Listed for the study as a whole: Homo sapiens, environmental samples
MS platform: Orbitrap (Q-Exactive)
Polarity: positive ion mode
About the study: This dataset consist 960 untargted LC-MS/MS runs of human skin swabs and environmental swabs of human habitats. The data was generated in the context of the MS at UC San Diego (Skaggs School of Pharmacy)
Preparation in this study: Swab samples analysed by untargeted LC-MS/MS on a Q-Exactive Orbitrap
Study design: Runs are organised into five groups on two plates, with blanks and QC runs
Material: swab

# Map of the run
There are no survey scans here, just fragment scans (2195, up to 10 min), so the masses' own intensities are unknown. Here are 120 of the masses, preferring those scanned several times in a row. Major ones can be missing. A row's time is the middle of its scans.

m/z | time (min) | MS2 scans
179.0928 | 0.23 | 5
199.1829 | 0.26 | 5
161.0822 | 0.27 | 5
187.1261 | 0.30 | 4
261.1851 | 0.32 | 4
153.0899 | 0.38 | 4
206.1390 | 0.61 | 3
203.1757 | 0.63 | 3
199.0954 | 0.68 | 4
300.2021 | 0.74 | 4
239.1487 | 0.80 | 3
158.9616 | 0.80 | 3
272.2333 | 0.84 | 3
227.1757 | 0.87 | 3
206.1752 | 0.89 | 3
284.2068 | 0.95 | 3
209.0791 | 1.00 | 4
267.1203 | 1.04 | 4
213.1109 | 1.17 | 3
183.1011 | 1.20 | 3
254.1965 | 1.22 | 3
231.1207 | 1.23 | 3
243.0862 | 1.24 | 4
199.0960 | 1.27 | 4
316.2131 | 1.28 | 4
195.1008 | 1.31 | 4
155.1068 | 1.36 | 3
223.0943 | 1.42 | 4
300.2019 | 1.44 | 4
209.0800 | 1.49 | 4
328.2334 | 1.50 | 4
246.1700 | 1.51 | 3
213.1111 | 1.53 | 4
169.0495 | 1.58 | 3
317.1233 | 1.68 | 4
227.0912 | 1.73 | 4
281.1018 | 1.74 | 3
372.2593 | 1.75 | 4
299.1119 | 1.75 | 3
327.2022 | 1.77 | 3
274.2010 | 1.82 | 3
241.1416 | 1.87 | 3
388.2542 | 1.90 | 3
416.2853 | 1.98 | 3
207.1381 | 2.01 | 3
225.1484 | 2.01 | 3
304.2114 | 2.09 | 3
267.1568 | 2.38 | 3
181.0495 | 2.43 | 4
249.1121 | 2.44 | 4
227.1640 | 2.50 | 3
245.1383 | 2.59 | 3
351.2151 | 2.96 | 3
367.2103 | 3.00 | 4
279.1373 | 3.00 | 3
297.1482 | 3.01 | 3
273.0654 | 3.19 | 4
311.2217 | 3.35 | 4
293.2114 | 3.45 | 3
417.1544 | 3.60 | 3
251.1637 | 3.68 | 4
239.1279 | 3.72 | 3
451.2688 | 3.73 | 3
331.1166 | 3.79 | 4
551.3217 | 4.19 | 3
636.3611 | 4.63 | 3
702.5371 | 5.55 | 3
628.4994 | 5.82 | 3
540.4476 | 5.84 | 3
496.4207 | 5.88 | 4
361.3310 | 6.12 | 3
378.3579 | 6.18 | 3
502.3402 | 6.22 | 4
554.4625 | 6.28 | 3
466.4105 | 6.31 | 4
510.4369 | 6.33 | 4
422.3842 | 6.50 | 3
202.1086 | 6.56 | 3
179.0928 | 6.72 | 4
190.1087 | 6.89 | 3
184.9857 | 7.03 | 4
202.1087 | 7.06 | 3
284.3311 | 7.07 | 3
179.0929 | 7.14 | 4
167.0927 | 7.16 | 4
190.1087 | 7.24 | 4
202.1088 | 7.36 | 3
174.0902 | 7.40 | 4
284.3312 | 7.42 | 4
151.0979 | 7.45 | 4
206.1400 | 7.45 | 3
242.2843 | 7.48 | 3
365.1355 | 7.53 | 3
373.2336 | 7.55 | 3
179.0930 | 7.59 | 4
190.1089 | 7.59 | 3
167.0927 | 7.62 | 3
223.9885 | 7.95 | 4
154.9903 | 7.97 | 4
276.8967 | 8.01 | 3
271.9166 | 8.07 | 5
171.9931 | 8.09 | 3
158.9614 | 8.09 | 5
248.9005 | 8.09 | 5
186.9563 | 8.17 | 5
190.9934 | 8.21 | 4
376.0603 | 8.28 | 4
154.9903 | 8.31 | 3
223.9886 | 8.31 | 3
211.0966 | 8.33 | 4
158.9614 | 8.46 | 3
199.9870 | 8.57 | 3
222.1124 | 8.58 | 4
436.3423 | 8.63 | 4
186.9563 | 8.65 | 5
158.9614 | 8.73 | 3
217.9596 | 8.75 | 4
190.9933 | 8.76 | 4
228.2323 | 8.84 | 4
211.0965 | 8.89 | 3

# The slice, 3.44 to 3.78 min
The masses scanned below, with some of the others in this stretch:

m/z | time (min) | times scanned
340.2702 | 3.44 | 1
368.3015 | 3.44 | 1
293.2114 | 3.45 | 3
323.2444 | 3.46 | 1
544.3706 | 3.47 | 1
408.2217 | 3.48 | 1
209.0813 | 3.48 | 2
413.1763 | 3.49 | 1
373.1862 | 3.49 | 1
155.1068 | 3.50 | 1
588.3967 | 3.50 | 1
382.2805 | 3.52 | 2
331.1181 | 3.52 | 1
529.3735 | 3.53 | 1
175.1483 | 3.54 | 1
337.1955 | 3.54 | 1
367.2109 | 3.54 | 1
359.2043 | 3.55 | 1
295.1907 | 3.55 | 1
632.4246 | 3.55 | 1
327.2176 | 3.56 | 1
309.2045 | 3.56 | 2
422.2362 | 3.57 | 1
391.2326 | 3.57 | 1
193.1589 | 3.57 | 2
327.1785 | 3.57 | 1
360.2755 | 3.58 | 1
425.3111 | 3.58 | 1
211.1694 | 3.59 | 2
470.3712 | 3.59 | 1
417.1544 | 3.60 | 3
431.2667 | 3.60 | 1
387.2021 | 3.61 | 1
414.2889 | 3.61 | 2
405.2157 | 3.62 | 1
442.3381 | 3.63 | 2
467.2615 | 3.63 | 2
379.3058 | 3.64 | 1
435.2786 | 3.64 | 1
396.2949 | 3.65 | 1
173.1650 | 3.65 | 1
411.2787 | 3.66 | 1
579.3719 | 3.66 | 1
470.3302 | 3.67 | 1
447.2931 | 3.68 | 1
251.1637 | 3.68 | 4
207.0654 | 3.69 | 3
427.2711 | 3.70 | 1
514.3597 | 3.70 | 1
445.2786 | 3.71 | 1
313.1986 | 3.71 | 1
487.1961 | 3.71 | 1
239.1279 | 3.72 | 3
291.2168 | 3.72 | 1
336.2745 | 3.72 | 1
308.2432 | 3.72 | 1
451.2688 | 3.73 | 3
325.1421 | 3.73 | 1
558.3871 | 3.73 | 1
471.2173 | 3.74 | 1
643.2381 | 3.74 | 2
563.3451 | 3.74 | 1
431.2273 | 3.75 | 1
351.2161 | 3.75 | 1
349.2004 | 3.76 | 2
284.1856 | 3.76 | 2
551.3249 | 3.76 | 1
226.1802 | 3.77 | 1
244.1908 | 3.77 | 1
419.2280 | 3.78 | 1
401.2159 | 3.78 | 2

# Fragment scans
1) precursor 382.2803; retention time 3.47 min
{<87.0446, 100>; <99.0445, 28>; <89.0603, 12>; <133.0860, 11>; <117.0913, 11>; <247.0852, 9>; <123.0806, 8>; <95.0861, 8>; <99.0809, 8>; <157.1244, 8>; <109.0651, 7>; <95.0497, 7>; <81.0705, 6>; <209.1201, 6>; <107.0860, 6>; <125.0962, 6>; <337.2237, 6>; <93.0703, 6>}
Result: Ion C18H40NO7+, likely [M+NH4]+ of C18H36O7; structure open. This scan alone may not settle the call. Confidence 0.77.
Peak formulas, by exact mass:
- m/z 337.2237 C16H33O7+ loss of C2H7N
- m/z 133.0860 C6H13O3+
- m/z 125.0962 C8H13O+
- m/z 123.0806 C8H11O+
- m/z 117.0913 C6H13O2+
- m/z 109.0651 C7H9O+
- m/z 107.0860 C8H11+
- m/z 99.0809 C6H11O+
- m/z 99.0445 C5H7O2+
- m/z 95.0861 C7H11+
- m/z 95.0497 C6H7O+
- m/z 93.0703 C7H9+
- m/z 89.0603 C4H9O2+
- m/z 87.0446 C4H7O2+
- m/z 81.0705 C6H9+

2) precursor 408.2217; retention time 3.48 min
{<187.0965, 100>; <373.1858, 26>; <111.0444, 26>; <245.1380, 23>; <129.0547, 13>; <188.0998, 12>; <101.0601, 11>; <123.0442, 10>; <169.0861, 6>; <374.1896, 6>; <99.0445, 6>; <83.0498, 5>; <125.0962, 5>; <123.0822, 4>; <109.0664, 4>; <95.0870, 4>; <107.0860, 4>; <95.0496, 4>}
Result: Ion C18H34NO9+, likely [M+NH4]+ of C18H30O9; structure open. Confidence 0.96. Likely class: Carboxylic acids and derivatives.
Peak formulas, by exact mass:
- m/z 373.1858 C18H29O8+ loss of H2O + NH3
- m/z 245.1380 C12H21O5+ loss of C6H13NO4
- m/z 187.0965 C9H15O4+
- m/z 169.0861 C9H13O3+
- m/z 129.0547 C6H9O3+
- m/z 125.0962 C8H13O+
- m/z 123.0442 C7H7O2+
- m/z 111.0444 C6H7O2+
- m/z 101.0601 C5H9O2+
- m/z 99.0445 C5H7O2+
- m/z 83.0498 C5H7O+
Candidates for C18H30O9 [M+NH4]+, with the chance of each:
- CC(COC(=O)CCCCC(=O)O)OCC(C)OC(=O)CCCCC(=O)O, p=19%
- CC(COCC(C)OC(=O)CCCCC(=O)O)OC(=O)CCCCC(=O)O (in silico), p=8%
- not listed, p=73%

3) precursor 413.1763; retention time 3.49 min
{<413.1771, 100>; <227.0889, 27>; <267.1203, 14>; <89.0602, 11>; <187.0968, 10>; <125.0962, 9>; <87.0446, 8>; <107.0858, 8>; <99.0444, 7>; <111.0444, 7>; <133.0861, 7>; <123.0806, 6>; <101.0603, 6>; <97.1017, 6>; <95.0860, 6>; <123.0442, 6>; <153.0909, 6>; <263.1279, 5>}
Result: Appears at about the same time as scan 2, and the two masses fit one molecule, C18H30O9, as [M+NH4]+ there and [M+Na]+ here. So this ion is probably C18H30NaO9+.
Peak formulas, by exact mass:
- m/z 413.1771 C18H30NaO9+ precursor
- m/z 267.1203 C12H20NaO5+ loss of C6H10O4
- m/z 263.1279 C15H19O4+
- m/z 227.0889 C9H16NaO5+ loss of C9H14O4
- m/z 187.0968 C9H15O4+
- m/z 153.0909 C9H13O2+
- m/z 133.0861 C6H13O3+
- m/z 125.0962 C8H13O+
- m/z 123.0806 C8H11O+
- m/z 123.0442 C7H7O2+
- m/z 111.0444 C6H7O2+
- m/z 107.0858 C8H11+
- m/z 101.0603 C5H9O2+
- m/z 99.0444 C5H7O2+
- m/z 97.1017 C7H13+
- m/z 95.0860 C7H11+
- m/z 89.0602 C4H9O2+
- m/z 87.0446 C4H7O2+

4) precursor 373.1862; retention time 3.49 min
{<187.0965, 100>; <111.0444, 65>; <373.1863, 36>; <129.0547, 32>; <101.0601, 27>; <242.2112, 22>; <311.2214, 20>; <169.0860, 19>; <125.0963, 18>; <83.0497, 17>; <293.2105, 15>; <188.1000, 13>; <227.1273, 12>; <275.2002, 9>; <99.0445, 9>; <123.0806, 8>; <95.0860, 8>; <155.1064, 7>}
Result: The ion is C18H29O8+. Confidence 0.96.
Peak formulas, by exact mass:
- m/z 373.1863 C18H29O8+ precursor
- m/z 227.1273 C12H19O4+ loss of C6H10O4
- m/z 187.0965 C9H15O4+ loss of C9H14O4
- m/z 169.0860 C9H13O3+
- m/z 155.1064 C9H15O2+
- m/z 129.0547 C6H9O3+
- m/z 125.0963 C8H13O+
- m/z 123.0806 C8H11O+
- m/z 111.0444 C6H7O2+
- m/z 101.0601 C5H9O2+
- m/z 99.0445 C5H7O2+
- m/z 95.0860 C7H11+
- m/z 83.0497 C5H7O+

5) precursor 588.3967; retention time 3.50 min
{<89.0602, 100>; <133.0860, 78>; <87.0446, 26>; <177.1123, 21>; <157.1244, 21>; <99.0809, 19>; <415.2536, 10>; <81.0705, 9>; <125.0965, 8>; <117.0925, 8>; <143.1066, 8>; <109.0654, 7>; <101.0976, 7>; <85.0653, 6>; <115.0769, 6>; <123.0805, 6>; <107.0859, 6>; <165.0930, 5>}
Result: Ion C27H58NO12+, likely [M+NH4]+ of C27H54O12; structure open. Confidence 0.82.
Peak formulas, by exact mass:
- m/z 415.2536 C18H39O10+ loss of C9H19NO2
- m/z 177.1123 C8H17O4+
- m/z 143.1066 C8H15O2+
- m/z 133.0860 C6H13O3+
- m/z 125.0965 C8H13O+
- m/z 123.0805 C8H11O+
- m/z 109.0654 C7H9O+
- m/z 107.0859 C8H11+
- m/z 99.0809 C6H11O+
- m/z 89.0602 C4H9O2+
- m/z 87.0446 C4H7O2+
- m/z 85.0653 C5H9O+
- m/z 81.0705 C6H9+
Candidates for C27H54O12 [M+NH4]+, with the chance of each:
- CC(C)OCCOCCOCCOCCOCCOCCOCCOCCOCCOCC(=O)OC(C)(C)C, p=17%
- not listed, p=83%

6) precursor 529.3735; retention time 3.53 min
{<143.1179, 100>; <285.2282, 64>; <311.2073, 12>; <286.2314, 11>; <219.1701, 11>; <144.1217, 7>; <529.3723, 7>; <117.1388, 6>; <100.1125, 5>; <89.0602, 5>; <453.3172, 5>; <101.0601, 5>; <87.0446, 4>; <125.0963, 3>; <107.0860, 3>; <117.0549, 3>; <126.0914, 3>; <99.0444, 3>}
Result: By mass alone: 143.1179 C7H15N2O+, 117.1388 C6H17N2+, 100.1125 C6H14N+, 89.0602 C4H9O2+.

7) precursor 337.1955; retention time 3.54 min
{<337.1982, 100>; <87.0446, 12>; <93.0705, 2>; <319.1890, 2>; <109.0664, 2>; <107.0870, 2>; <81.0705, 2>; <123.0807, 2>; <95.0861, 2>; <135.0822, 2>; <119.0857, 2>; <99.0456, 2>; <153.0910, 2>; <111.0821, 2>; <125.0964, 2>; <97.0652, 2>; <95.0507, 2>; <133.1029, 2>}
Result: By mass alone: 125.0964 C8H13O+, 123.0807 C8H11O+, 119.0857 C9H11+, 97.0652 C6H9O+, 95.0861 C7H11+, 93.0705 C7H9+, 87.0446 C4H7O2+, 81.0705 C6H9+.

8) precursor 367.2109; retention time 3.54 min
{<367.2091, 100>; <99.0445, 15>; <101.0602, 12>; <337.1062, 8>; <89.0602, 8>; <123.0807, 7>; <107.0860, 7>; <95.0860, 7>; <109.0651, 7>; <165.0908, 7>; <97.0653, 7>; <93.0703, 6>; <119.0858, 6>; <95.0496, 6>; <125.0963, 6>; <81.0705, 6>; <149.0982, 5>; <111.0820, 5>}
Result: By mass alone: 125.0963 C8H13O+, 123.0807 C8H11O+, 119.0858 C9H11+, 109.0651 C7H9O+, 107.0860 C8H11+, 101.0602 C5H9O2+, 99.0445 C5H7O2+, 97.0653 C6H9O+, 95.0860 C7H11+, 95.0496 C6H7O+, 93.0703 C7H9+, 89.0602 C4H9O2+, 81.0705 C6H9+. Possible markers: 89.0602 (polyethylene glycol unit).

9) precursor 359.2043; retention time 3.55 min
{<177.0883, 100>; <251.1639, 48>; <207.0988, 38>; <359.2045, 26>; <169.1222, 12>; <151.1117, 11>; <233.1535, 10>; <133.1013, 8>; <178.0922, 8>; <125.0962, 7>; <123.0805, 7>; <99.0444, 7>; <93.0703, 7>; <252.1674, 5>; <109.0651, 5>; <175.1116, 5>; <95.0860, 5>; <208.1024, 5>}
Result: Best ion formula, uncertain: C14H27N6O5+. Another ion of the same compound would help confirm this. Confidence 0.75.
Peak formulas, by exact mass:
- m/z 359.2045 C14H27N6O5+ precursor
- m/z 251.1639 C13H21N3O2+•
- m/z 233.1535 C13H19N3O+•
- m/z 177.0883 C7H9N6+
- m/z 169.1222 C10H17O2+ loss of C4H10N6O3
- m/z 151.1117 C10H15O+
- m/z 133.1013 C10H13+
- m/z 125.0962 C8H13O+
- m/z 123.0805 C8H11O+
- m/z 109.0651 C7H9O+
- m/z 99.0444 C5H7O2+
- m/z 95.0860 C7H11+
- m/z 93.0703 C7H9+

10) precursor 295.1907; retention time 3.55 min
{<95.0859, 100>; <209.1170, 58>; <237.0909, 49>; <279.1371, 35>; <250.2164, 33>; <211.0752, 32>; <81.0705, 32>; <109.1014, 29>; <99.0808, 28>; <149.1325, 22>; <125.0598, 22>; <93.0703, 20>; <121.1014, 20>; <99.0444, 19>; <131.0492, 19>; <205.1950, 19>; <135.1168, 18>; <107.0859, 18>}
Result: Ion C17H27O4+, likely [M+H]+ of C17H26O4; structure open. Confidence 0.85.
Peak formulas, by exact mass:
- m/z 209.1170 C12H17O3+ loss of C5H10O
- m/z 205.1950 C15H25+ loss of C2H2O4
- m/z 149.1325 C11H17+ loss of C6H10O4
- m/z 135.1168 C10H15+ loss of C7H12O4
- m/z 131.0492 C9H7O+
- m/z 125.0598 C7H9O2+ loss of C10H18O2
- m/z 121.1014 C9H13+ loss of C8H14O4
- m/z 109.1014 C8H13+ loss of C9H14O4
- m/z 107.0859 C8H11+ loss of C9H16O4
- m/z 99.0808 C6H11O+ loss of C11H16O3
- m/z 99.0444 C5H7O2+ loss of C12H20O2
- m/z 95.0859 C7H11+
- m/z 93.0703 C7H9+
- m/z 81.0705 C6H9+

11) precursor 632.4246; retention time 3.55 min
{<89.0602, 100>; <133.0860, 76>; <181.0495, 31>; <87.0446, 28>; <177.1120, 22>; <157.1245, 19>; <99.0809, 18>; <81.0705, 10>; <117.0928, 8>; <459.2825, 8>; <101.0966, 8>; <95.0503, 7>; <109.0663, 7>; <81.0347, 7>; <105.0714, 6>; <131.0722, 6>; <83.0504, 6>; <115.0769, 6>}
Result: Best ion formula, uncertain: C29H62NO13+. This scan alone may not settle the call. Confidence 0.52.
Peak formulas, by exact mass:
- m/z 459.2825 C20H43O11+ loss of C9H19NO2
- m/z 181.0495 C9H9O4+
- m/z 177.1120 C8H17O4+
- m/z 133.0860 C6H13O3+
- m/z 101.0966 C6H13O+
- m/z 99.0809 C6H11O+
- m/z 89.0602 C4H9O2+
- m/z 87.0446 C4H7O2+
- m/z 81.0705 C6H9+

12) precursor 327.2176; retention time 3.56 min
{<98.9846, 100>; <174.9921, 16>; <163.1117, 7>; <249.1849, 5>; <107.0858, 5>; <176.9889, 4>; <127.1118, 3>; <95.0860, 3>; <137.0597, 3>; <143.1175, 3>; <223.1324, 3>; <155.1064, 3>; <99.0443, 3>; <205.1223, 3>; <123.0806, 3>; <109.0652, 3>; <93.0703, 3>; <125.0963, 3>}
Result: Best ion formula, uncertain: C18H31O5+. This scan alone may not settle the call. Much of the strong signal is not assigned to this ion.

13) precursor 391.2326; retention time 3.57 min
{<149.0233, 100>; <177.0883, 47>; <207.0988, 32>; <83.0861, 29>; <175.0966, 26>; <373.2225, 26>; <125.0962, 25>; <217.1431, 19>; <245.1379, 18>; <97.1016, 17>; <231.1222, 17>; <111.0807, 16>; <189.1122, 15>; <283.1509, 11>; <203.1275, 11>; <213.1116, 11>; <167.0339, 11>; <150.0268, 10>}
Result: Best ion formula, uncertain: C19H35O8+.
Peak formulas, by exact mass:
- m/z 373.2225 C19H33O7+ loss of H2O
- m/z 245.1379 C12H21O5+ loss of C7H14O3
- m/z 231.1222 C11H19O5+ loss of C8H16O3
- m/z 217.1431 C11H21O4+ loss of C8H14O4
- m/z 213.1116 C11H17O4+ loss of C8H18O4
- m/z 203.1275 C10H19O4+ loss of C9H16O4
- m/z 189.1122 C9H17O4+
- m/z 175.0966 C8H15O4+
- m/z 167.0339 C8H7O4+
- m/z 149.0233 C8H5O3+
- m/z 125.0962 C8H13O+
- m/z 111.0807 C7H11O+
- m/z 97.1016 C7H13+
- m/z 83.0861 C6H11+

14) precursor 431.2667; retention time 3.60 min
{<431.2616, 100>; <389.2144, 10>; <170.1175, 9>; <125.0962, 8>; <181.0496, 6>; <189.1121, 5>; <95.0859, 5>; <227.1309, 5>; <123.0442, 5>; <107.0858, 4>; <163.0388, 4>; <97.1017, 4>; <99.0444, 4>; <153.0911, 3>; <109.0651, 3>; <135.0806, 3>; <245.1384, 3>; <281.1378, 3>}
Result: By mass alone: 135.0806 C9H11O+, 125.0962 C8H13O+, 123.0442 C7H7O2+, 109.0651 C7H9O+, 107.0858 C8H11+, 99.0444 C5H7O2+, 97.1017 C7H13+, 95.0859 C7H11+.

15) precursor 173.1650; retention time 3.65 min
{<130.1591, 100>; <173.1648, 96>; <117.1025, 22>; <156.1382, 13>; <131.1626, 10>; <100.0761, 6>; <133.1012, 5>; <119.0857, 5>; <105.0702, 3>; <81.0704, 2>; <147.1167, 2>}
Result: Ion C9H21N2O+, likely [M+H]+ of C9H20N2O; structure open. Confidence 0.98. Likely class: Organic carbonic acids and derivatives.
Peak formulas, by exact mass:
- m/z 173.1648 C9H21N2O+ precursor
- m/z 156.1382 C9H18NO+ loss of NH3
- m/z 130.1591 C8H20N+ loss of HNCO
- m/z 117.1025 C5H13N2O+ loss of C4H8
- m/z 100.0761 C5H10NO+ loss of C4H11N
Candidates for C9H20N2O [M+H]+, with the chance of each:
- 1,1-dibutylurea, CCCCN(CCCC)C(N)=O, p=46%
- not listed, p=54%

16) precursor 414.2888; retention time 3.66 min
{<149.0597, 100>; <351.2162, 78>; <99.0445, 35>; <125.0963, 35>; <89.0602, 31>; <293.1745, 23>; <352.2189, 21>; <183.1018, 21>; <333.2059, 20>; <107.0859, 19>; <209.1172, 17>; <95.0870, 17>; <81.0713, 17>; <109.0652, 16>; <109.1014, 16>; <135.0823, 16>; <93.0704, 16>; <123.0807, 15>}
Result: By mass alone: 125.0963 C8H13O+, 123.0807 C8H11O+, 109.1014 C8H13+, 109.0652 C7H9O+, 107.0859 C8H11+, 99.0445 C5H7O2+, 93.0704 C7H9+, 89.0602 C4H9O2+. Possible markers: 89.0602 (polyethylene glycol unit).

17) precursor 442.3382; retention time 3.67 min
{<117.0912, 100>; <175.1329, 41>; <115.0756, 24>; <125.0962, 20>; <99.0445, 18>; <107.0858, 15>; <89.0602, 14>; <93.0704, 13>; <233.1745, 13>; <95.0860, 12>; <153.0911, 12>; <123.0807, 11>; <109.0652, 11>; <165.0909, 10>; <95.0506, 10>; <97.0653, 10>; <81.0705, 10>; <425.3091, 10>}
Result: Likely PPG (7), CC(O)COC(C)COC(C)COC(C)COC(C)COC(C)COC(C)CO or a close isomer (C21H44O8, [M+NH4]+). Confidence 0.78.
Peak formulas, by exact mass:
- m/z 233.1745 C12H25O4+
- m/z 175.1329 C9H19O3+
- m/z 165.0909 C10H13O2+
- m/z 153.0911 C9H13O2+
- m/z 125.0962 C8H13O+
- m/z 123.0807 C8H11O+
- m/z 117.0912 C6H13O2+
- m/z 115.0756 C6H11O2+
- m/z 109.0652 C7H9O+
- m/z 107.0858 C8H11+
- m/z 99.0445 C5H7O2+
- m/z 97.0653 C6H9O+
- m/z 95.0860 C7H11+
- m/z 93.0704 C7H9+
- m/z 89.0602 C4H9O2+
- m/z 81.0705 C6H9+
Candidates for C21H44O8 [M+NH4]+, with the chance of each:
- PPG (7), CC(O)COC(C)COC(C)COC(C)COC(C)COC(C)COC(C)CO, p=43%
- OCCCOCCCOCCCOCCCOCCCOCCCOCCCO, p=10%
- CC(O)COCC(C)OCC(C)OCC(C)OCC(C)OCC(C)OCC(C)O, p=7%
- not listed, p=40%

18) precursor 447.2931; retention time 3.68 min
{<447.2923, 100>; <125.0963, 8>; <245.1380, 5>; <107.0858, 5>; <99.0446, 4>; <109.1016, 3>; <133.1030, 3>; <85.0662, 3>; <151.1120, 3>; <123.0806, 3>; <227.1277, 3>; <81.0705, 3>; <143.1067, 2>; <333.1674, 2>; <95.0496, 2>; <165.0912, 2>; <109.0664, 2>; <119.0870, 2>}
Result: Appears at about the same time as scan 17, and the two masses fit one molecule, C21H44O8, as [M+NH4]+ there and [M+Na]+ here. So this ion is probably C21H44NaO8+.
Peak formulas, by exact mass:
- m/z 447.2923 C21H44NaO8+ precursor
- m/z 245.1380 C12H21O5+
- m/z 227.1277 C12H19O4+
- m/z 165.0912 C10H13O2+
- m/z 151.1120 C10H15O+
- m/z 143.1067 C8H15O2+
- m/z 125.0963 C8H13O+
- m/z 123.0806 C8H11O+
- m/z 109.1016 C8H13+
- m/z 107.0858 C8H11+
- m/z 99.0446 C5H7O2+
- m/z 95.0496 C6H7O+
- m/z 81.0705 C6H9+

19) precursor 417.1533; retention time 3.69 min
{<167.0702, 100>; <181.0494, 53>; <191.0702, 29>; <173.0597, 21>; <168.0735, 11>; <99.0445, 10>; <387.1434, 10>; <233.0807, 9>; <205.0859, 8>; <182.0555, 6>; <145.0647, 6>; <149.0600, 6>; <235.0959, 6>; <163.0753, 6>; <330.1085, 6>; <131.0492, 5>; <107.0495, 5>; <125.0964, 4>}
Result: [M+H-H2O]+ of C22H26O9; best candidate, uncertain: Ciwujiatone, COc1cc(C(=O)C2COC(c3cc(OC)c(O)c(OC)c3)C2CO)cc(OC)c1O. Confidence 0.56.
Peak formulas, by exact mass:
- m/z 387.1434 C21H23O7+ loss of CH2O
- m/z 235.0959 C13H15O4+ loss of C9H10O4
- m/z 233.0807 C13H13O4+ loss of C9H12O4
- m/z 205.0859 C12H13O3+
- m/z 191.0702 C11H11O3+
- m/z 181.0494 C9H9O4+
- m/z 173.0597 C11H9O2+
- m/z 167.0702 C9H11O3+
- m/z 163.0753 C10H11O2+
- m/z 149.0600 C9H9O2+
- m/z 145.0647 C10H9O+
- m/z 131.0492 C9H7O+
- m/z 125.0964 C8H13O+
- m/z 107.0495 C7H7O+
- m/z 99.0445 C5H7O2+
Candidates for C22H26O9 [M+H-H2O]+, with the chance of each:
- Ciwujiatone, COc1cc(C(=O)C2COC(c3cc(OC)c(O)c(OC)c3)C2CO)cc(OC)c1O, p=56%
- COc1cc(C2OCC3C2COC3(O)c2cc(OC)c(O)c(OC)c2)cc(OC)c1O (in silico), p=3%
- not listed, p=41%

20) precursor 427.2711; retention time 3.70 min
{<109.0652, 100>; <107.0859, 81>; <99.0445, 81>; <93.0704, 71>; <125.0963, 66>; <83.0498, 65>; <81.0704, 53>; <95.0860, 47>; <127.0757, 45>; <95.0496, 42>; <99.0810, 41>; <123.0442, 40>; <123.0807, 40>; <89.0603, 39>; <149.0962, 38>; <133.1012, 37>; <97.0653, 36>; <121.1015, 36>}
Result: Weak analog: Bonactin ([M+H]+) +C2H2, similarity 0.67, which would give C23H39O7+. Ranked ion formulas (unconfirmed): C23H39O7+ 0.29. By mass alone: 149.0962 C10H13O+, 133.1012 C10H13+, 127.0757 C7H11O2+, 125.0963 C8H13O+, 123.0807 C8H11O+, 123.0442 C7H7O2+, 121.1015 C9H13+, 109.0652 C7H9O+, 107.0859 C8H11+, 99.0810 C6H11O+, 99.0445 C5H7O2+, 97.0653 C6H9O+, 95.0860 C7H11+, 95.0496 C6H7O+, 93.0704 C7H9+, 89.0603 C4H9O2+, 83.0498 C5H7O+, 81.0704 C6H9+. Possible markers: 89.0603 (polyethylene glycol unit).

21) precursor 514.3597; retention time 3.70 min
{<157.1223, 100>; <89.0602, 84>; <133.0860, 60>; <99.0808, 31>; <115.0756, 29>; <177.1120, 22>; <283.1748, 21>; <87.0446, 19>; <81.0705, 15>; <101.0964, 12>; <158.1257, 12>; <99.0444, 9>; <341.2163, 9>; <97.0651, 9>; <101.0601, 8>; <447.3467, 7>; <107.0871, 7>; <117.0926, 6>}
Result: Ranked ion formulas (unconfirmed): C24H52NO10+ 0.29. By mass alone: 133.0860 C6H13O3+, 115.0756 C6H11O2+, 101.0964 C6H13O+, 101.0601 C5H9O2+, 99.0808 C6H11O+, 99.0444 C5H7O2+, 97.0651 C6H9O+, 89.0602 C4H9O2+, 87.0446 C4H7O2+, 81.0705 C6H9+. Possible markers: 133.0860 (polyethylene glycol unit), 89.0602 (polyethylene glycol unit).

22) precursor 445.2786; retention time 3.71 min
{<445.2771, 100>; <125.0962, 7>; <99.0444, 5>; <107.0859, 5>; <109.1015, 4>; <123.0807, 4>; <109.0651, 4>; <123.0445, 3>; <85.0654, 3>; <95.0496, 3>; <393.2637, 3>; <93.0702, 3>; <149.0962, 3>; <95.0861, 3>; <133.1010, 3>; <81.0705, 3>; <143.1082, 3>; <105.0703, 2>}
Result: Best ion formula, uncertain: C21H42NaO8+. Another ion of the same compound would help confirm this. Confidence 0.64.
Peak formulas, by exact mass:
- m/z 445.2771 C21H42NaO8+ precursor
- m/z 149.0962 C10H13O+
- m/z 133.1010 C10H13+
- m/z 125.0962 C8H13O+
- m/z 123.0807 C8H11O+
- m/z 123.0445 C7H7O2+
- m/z 109.1015 C8H13+
- m/z 109.0651 C7H9O+
- m/z 107.0859 C8H11+
- m/z 105.0703 C8H9+
- m/z 99.0444 C5H7O2+
- m/z 95.0861 C7H11+
- m/z 95.0496 C6H7O+
- m/z 93.0702 C7H9+
- m/z 85.0654 C5H9O+
- m/z 81.0705 C6H9+

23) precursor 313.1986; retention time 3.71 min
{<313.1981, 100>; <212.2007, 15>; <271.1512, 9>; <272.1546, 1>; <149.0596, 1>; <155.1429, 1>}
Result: Best ion formula, uncertain: C15H30NaO5+.

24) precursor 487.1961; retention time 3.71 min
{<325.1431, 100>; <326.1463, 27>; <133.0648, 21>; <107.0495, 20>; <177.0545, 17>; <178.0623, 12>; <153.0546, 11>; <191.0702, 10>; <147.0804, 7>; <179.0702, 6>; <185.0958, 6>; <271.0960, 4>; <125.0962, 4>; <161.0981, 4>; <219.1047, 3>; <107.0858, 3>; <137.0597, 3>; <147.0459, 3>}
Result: Best ion formula, uncertain: C26H31O9+. This scan alone may not settle the call. Confidence 0.73.
Peak formulas, by exact mass:
- m/z 325.1431 C20H21O4+ loss of C6H10O5
- m/z 271.0960 C16H15O4+
- m/z 191.0702 C11H11O3+
- m/z 185.0958 C13H13O+
- m/z 179.0702 C10H11O3+
- m/z 178.0623 C10H10O3+•
- m/z 177.0545 C10H9O3+
- m/z 153.0546 C8H9O3+
- m/z 147.0804 C10H11O+
- m/z 133.0648 C9H9O+
- m/z 125.0962 C8H13O+
- m/z 107.0495 C7H7O+

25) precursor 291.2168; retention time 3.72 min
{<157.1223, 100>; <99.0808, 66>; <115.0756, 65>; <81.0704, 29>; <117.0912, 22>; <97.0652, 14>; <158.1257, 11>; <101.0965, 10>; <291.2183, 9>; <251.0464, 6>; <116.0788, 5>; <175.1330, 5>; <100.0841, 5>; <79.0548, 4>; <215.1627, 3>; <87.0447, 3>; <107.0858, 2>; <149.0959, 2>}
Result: Ion C15H31O5+, likely [M+H]+ of C15H30O5; structure open. Confidence 0.82.
Peak formulas, by exact mass:
- m/z 291.2183 C15H31O5+ precursor
- m/z 175.1330 C9H19O3+ loss of C6H12O2
- m/z 157.1223 C9H17O2+ loss of C6H14O3
- m/z 117.0912 C6H13O2+ loss of C9H18O3
- m/z 115.0756 C6H11O2+ loss of C9H20O3
- m/z 101.0965 C6H13O+ loss of C9H18O4
- m/z 99.0808 C6H11O+ loss of C9H20O4
- m/z 97.0652 C6H9O+
- m/z 81.0704 C6H9+

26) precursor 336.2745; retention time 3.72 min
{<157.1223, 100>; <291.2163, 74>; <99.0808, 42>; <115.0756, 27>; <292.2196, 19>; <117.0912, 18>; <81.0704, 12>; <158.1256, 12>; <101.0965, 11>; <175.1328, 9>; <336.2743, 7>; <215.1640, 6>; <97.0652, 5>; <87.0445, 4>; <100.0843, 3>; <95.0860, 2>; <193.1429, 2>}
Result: Ranked ion formulas (unconfirmed): C17H38NO5+ 0.73. Under C17H38NO5+: assigned ions: 291.2163 C15H31O5+, 175.1328 C9H19O3+, 157.1223 C9H17O2+, 117.0912 C6H13O2+, 115.0756 C6H11O2+, 101.0965 C6H13O+, 99.0808 C6H11O+, 97.0652 C6H9O+, 81.0704 C6H9+. Mass differences fit C2H7N to 291.2163.

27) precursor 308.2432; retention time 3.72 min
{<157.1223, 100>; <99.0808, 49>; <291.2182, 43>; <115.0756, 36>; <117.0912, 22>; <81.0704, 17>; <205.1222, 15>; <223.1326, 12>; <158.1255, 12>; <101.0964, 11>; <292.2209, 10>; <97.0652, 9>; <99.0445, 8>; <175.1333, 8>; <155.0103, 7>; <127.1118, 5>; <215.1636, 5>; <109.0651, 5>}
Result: Elutes with scan 25, and the two masses fit one molecule, C15H30O5, as [M+H]+ there and [M+NH4]+ here. That would make the ion C15H34NO5+.
Peak formulas, by exact mass:
- m/z 291.2182 C15H31O5+ loss of NH3
- m/z 215.1636 C12H23O3+
- m/z 175.1333 C9H19O3+ loss of C6H15NO2
- m/z 157.1223 C9H17O2+
- m/z 127.1118 C8H15O+
- m/z 117.0912 C6H13O2+ loss of C9H21NO3
- m/z 115.0756 C6H11O2+
- m/z 109.0651 C7H9O+
- m/z 101.0964 C6H13O+
- m/z 99.0808 C6H11O+
- m/z 99.0445 C5H7O2+
- m/z 97.0652 C6H9O+
- m/z 81.0704 C6H9+

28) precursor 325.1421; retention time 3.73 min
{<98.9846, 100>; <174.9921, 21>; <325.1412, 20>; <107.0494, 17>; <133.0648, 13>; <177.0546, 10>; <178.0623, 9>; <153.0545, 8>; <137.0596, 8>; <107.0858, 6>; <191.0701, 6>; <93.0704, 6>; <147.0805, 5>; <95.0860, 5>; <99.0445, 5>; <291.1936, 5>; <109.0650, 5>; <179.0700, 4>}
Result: Best ion formula, uncertain: C20H21O4+. This scan alone may not settle the call. Much of the strong signal is not assigned to this ion.

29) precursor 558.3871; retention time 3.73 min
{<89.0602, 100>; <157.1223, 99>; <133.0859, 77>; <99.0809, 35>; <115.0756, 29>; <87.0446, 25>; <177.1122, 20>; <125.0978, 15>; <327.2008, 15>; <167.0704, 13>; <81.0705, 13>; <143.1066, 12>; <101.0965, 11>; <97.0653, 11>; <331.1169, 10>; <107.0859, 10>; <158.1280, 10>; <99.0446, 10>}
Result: By mass alone: 157.1223 C9H17O2+, 133.0859 C6H13O3+, 115.0756 C6H11O2+, 107.0859 C8H11+, 101.0965 C6H13O+, 99.0809 C6H11O+, 99.0446 C5H7O2+, 97.0653 C6H9O+, 89.0602 C4H9O2+, 87.0446 C4H7O2+, 81.0705 C6H9+. Possible markers: 133.0859 (polyethylene glycol unit), 89.0602 (polyethylene glycol unit).

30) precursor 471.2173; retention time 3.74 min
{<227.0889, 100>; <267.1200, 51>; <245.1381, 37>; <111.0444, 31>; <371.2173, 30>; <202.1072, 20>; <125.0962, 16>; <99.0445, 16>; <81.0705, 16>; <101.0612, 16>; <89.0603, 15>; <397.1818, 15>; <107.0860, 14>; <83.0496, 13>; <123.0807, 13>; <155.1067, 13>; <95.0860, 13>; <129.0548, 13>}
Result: Best ion formula, uncertain: C21H36NaO10+. This scan alone may not settle the call. Confidence 0.54.
Peak formulas, by exact mass:
- m/z 397.1818 C18H30NaO8+ loss of C3H6O2
- m/z 267.1200 C12H20NaO5+
- m/z 245.1381 C12H21O5+
- m/z 227.0889 C9H16NaO5+
- m/z 155.1067 C9H15O2+
- m/z 129.0548 C6H9O3+
- m/z 125.0962 C8H13O+
- m/z 123.0807 C8H11O+
- m/z 111.0444 C6H7O2+
- m/z 107.0860 C8H11+
- m/z 99.0445 C5H7O2+
- m/z 95.0860 C7H11+
- m/z 89.0603 C4H9O2+
- m/z 83.0496 C5H7O+
- m/z 81.0705 C6H9+

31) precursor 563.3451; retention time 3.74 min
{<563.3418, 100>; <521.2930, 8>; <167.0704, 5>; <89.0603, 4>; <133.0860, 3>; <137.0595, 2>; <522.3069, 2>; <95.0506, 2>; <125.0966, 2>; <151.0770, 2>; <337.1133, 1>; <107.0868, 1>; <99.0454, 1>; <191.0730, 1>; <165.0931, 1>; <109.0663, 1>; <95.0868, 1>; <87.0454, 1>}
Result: By mass alone: 133.0860 C6H13O3+, 125.0966 C8H13O+, 89.0603 C4H9O2+. Possible markers: 133.0860 (polyethylene glycol unit), 89.0603 (polyethylene glycol unit).

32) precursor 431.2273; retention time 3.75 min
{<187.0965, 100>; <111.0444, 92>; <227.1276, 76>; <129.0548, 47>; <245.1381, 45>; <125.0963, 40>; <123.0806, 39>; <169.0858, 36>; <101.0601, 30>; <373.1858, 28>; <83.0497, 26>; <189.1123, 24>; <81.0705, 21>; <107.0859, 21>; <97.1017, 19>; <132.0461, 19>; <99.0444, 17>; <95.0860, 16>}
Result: Ion C21H35O9+, likely [M+H]+ of C21H34O9; structure open. Confidence 0.79.
Peak formulas, by exact mass:
- m/z 373.1858 C18H29O8+ loss of C3H6O
- m/z 245.1381 C12H21O5+ loss of C9H14O4
- m/z 227.1276 C12H19O4+
- m/z 189.1123 C9H17O4+
- m/z 187.0965 C9H15O4+
- m/z 169.0858 C9H13O3+
- m/z 129.0548 C6H9O3+
- m/z 125.0963 C8H13O+
- m/z 123.0806 C8H11O+
- m/z 111.0444 C6H7O2+
- m/z 107.0859 C8H11+
- m/z 101.0601 C5H9O2+
- m/z 99.0444 C5H7O2+
- m/z 97.1017 C7H13+
- m/z 95.0860 C7H11+
- m/z 83.0497 C5H7O+
- m/z 81.0705 C6H9+

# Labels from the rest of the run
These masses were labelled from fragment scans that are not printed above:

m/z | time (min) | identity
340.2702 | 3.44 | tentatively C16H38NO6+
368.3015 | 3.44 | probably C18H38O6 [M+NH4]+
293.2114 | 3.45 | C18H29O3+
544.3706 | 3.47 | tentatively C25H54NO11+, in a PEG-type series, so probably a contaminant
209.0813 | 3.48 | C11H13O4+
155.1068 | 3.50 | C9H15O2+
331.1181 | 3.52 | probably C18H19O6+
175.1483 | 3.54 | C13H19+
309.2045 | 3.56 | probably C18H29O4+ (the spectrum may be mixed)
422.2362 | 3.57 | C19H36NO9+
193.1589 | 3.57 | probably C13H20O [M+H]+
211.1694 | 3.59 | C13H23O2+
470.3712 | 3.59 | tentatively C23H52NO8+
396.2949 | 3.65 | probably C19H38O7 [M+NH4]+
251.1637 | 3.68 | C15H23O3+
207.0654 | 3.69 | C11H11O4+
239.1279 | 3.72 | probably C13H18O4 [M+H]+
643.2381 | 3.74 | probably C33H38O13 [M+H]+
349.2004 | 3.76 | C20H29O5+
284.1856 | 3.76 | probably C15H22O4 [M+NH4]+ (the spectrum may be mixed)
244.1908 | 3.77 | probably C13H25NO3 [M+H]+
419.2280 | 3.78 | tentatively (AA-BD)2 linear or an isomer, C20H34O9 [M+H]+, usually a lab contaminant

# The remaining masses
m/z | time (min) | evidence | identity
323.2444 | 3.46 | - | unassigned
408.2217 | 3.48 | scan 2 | probably C18H30O9 [M+NH4]+
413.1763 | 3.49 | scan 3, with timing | probably [M+Na]+ of the molecule that gives 408.2217 (C18H30O9)
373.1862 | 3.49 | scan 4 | C18H29O8+
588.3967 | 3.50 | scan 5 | probably C27H54O12 [M+NH4]+, in a PEG-type series, so probably a contaminant
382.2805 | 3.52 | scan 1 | probably C18H36O7 [M+NH4]+
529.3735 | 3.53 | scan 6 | unassigned
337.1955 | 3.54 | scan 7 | unassigned
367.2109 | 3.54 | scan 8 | unassigned
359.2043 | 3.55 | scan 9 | tentatively C14H27N6O5+
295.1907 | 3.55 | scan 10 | probably C17H26O4 [M+H]+
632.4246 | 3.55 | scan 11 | tentatively C29H62NO13+, in a PEG-type series, so probably a contaminant
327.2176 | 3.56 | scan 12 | tentatively C18H31O5+ (the spectrum may be mixed)
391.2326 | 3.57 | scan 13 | tentatively C19H35O8+
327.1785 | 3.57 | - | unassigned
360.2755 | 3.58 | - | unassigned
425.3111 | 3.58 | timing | probably [M+H]+ of the molecule that gives 442.3381 (likely PPG (7) or an isomer), usually a lab contaminant
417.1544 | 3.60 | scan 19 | tentatively Ciwujiatone, C22H26O9 [M+H-H2O]+
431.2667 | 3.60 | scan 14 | unassigned
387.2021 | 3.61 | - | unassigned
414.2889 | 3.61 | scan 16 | unassigned
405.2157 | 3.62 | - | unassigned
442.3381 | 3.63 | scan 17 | likely PPG (7) or an isomer, C21H44O8 [M+NH4]+, usually a lab contaminant
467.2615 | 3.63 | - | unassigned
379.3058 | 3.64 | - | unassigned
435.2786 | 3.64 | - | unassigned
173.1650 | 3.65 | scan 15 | probably C9H20N2O [M+H]+
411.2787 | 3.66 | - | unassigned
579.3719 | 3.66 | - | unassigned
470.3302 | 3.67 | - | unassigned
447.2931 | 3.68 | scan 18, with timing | probably [M+Na]+ of the molecule that gives 442.3381 (likely PPG (7) or an isomer), usually a lab contaminant
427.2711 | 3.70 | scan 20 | unassigned
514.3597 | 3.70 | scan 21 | unassigned
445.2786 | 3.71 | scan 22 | tentatively C21H42NaO8+
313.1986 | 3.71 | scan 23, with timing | probably [M+Na]+ of the molecule that gives 291.2168 (C15H30O5)
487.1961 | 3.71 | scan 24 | tentatively C26H31O9+
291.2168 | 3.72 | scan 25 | probably C15H30O5 [M+H]+
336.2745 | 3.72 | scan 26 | unassigned
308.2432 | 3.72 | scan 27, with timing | probably [M+NH4]+ of the molecule that gives 291.2168 (C15H30O5)
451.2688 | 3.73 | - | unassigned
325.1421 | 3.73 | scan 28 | tentatively C20H21O4+ (the spectrum may be mixed)
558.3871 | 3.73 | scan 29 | unassigned
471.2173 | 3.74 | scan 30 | tentatively C21H36NaO10+
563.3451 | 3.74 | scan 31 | unassigned
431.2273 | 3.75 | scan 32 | probably C21H34O9 [M+H]+
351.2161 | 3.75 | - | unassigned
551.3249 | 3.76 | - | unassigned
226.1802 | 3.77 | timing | probably [M+H-H2O]+ of the molecule that gives 244.1908 (C13H25NO3)
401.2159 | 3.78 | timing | probably [M+H-H2O]+ of the molecule that gives 419.2280 (tentatively (AA-BD)2 linear or an isomer), usually a lab contaminant

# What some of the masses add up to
- At 3.48 min, 2 masses probably come from one molecule, C18H30O9: 408.2217 [M+NH4]+ and 413.1763 [M+Na]+.
- At 3.63 min, 3 masses probably come from one molecule, likely PPG (7) or an isomer (C21H44O8), usually a lab contaminant: 442.3381 [M+NH4]+, 425.3111 [M+H]+ and 447.2931 [M+Na]+.
- At 3.72 min, 3 masses probably come from one molecule, C15H30O5: 291.2168 [M+H]+, 313.1986 [M+Na]+ and 308.2432 [M+NH4]+.
- At 3.77 min, 2 masses probably come from one molecule, C13H25NO3: 244.1908 [M+H]+ and 226.1802 [M+H-H2O]+.
- At 3.78 min, 2 masses probably come from one molecule, tentatively (AA-BD)2 linear or an isomer (C20H34O9), usually a lab contaminant: 419.2280 [M+H]+ and 401.2159 [M+H-H2O]+.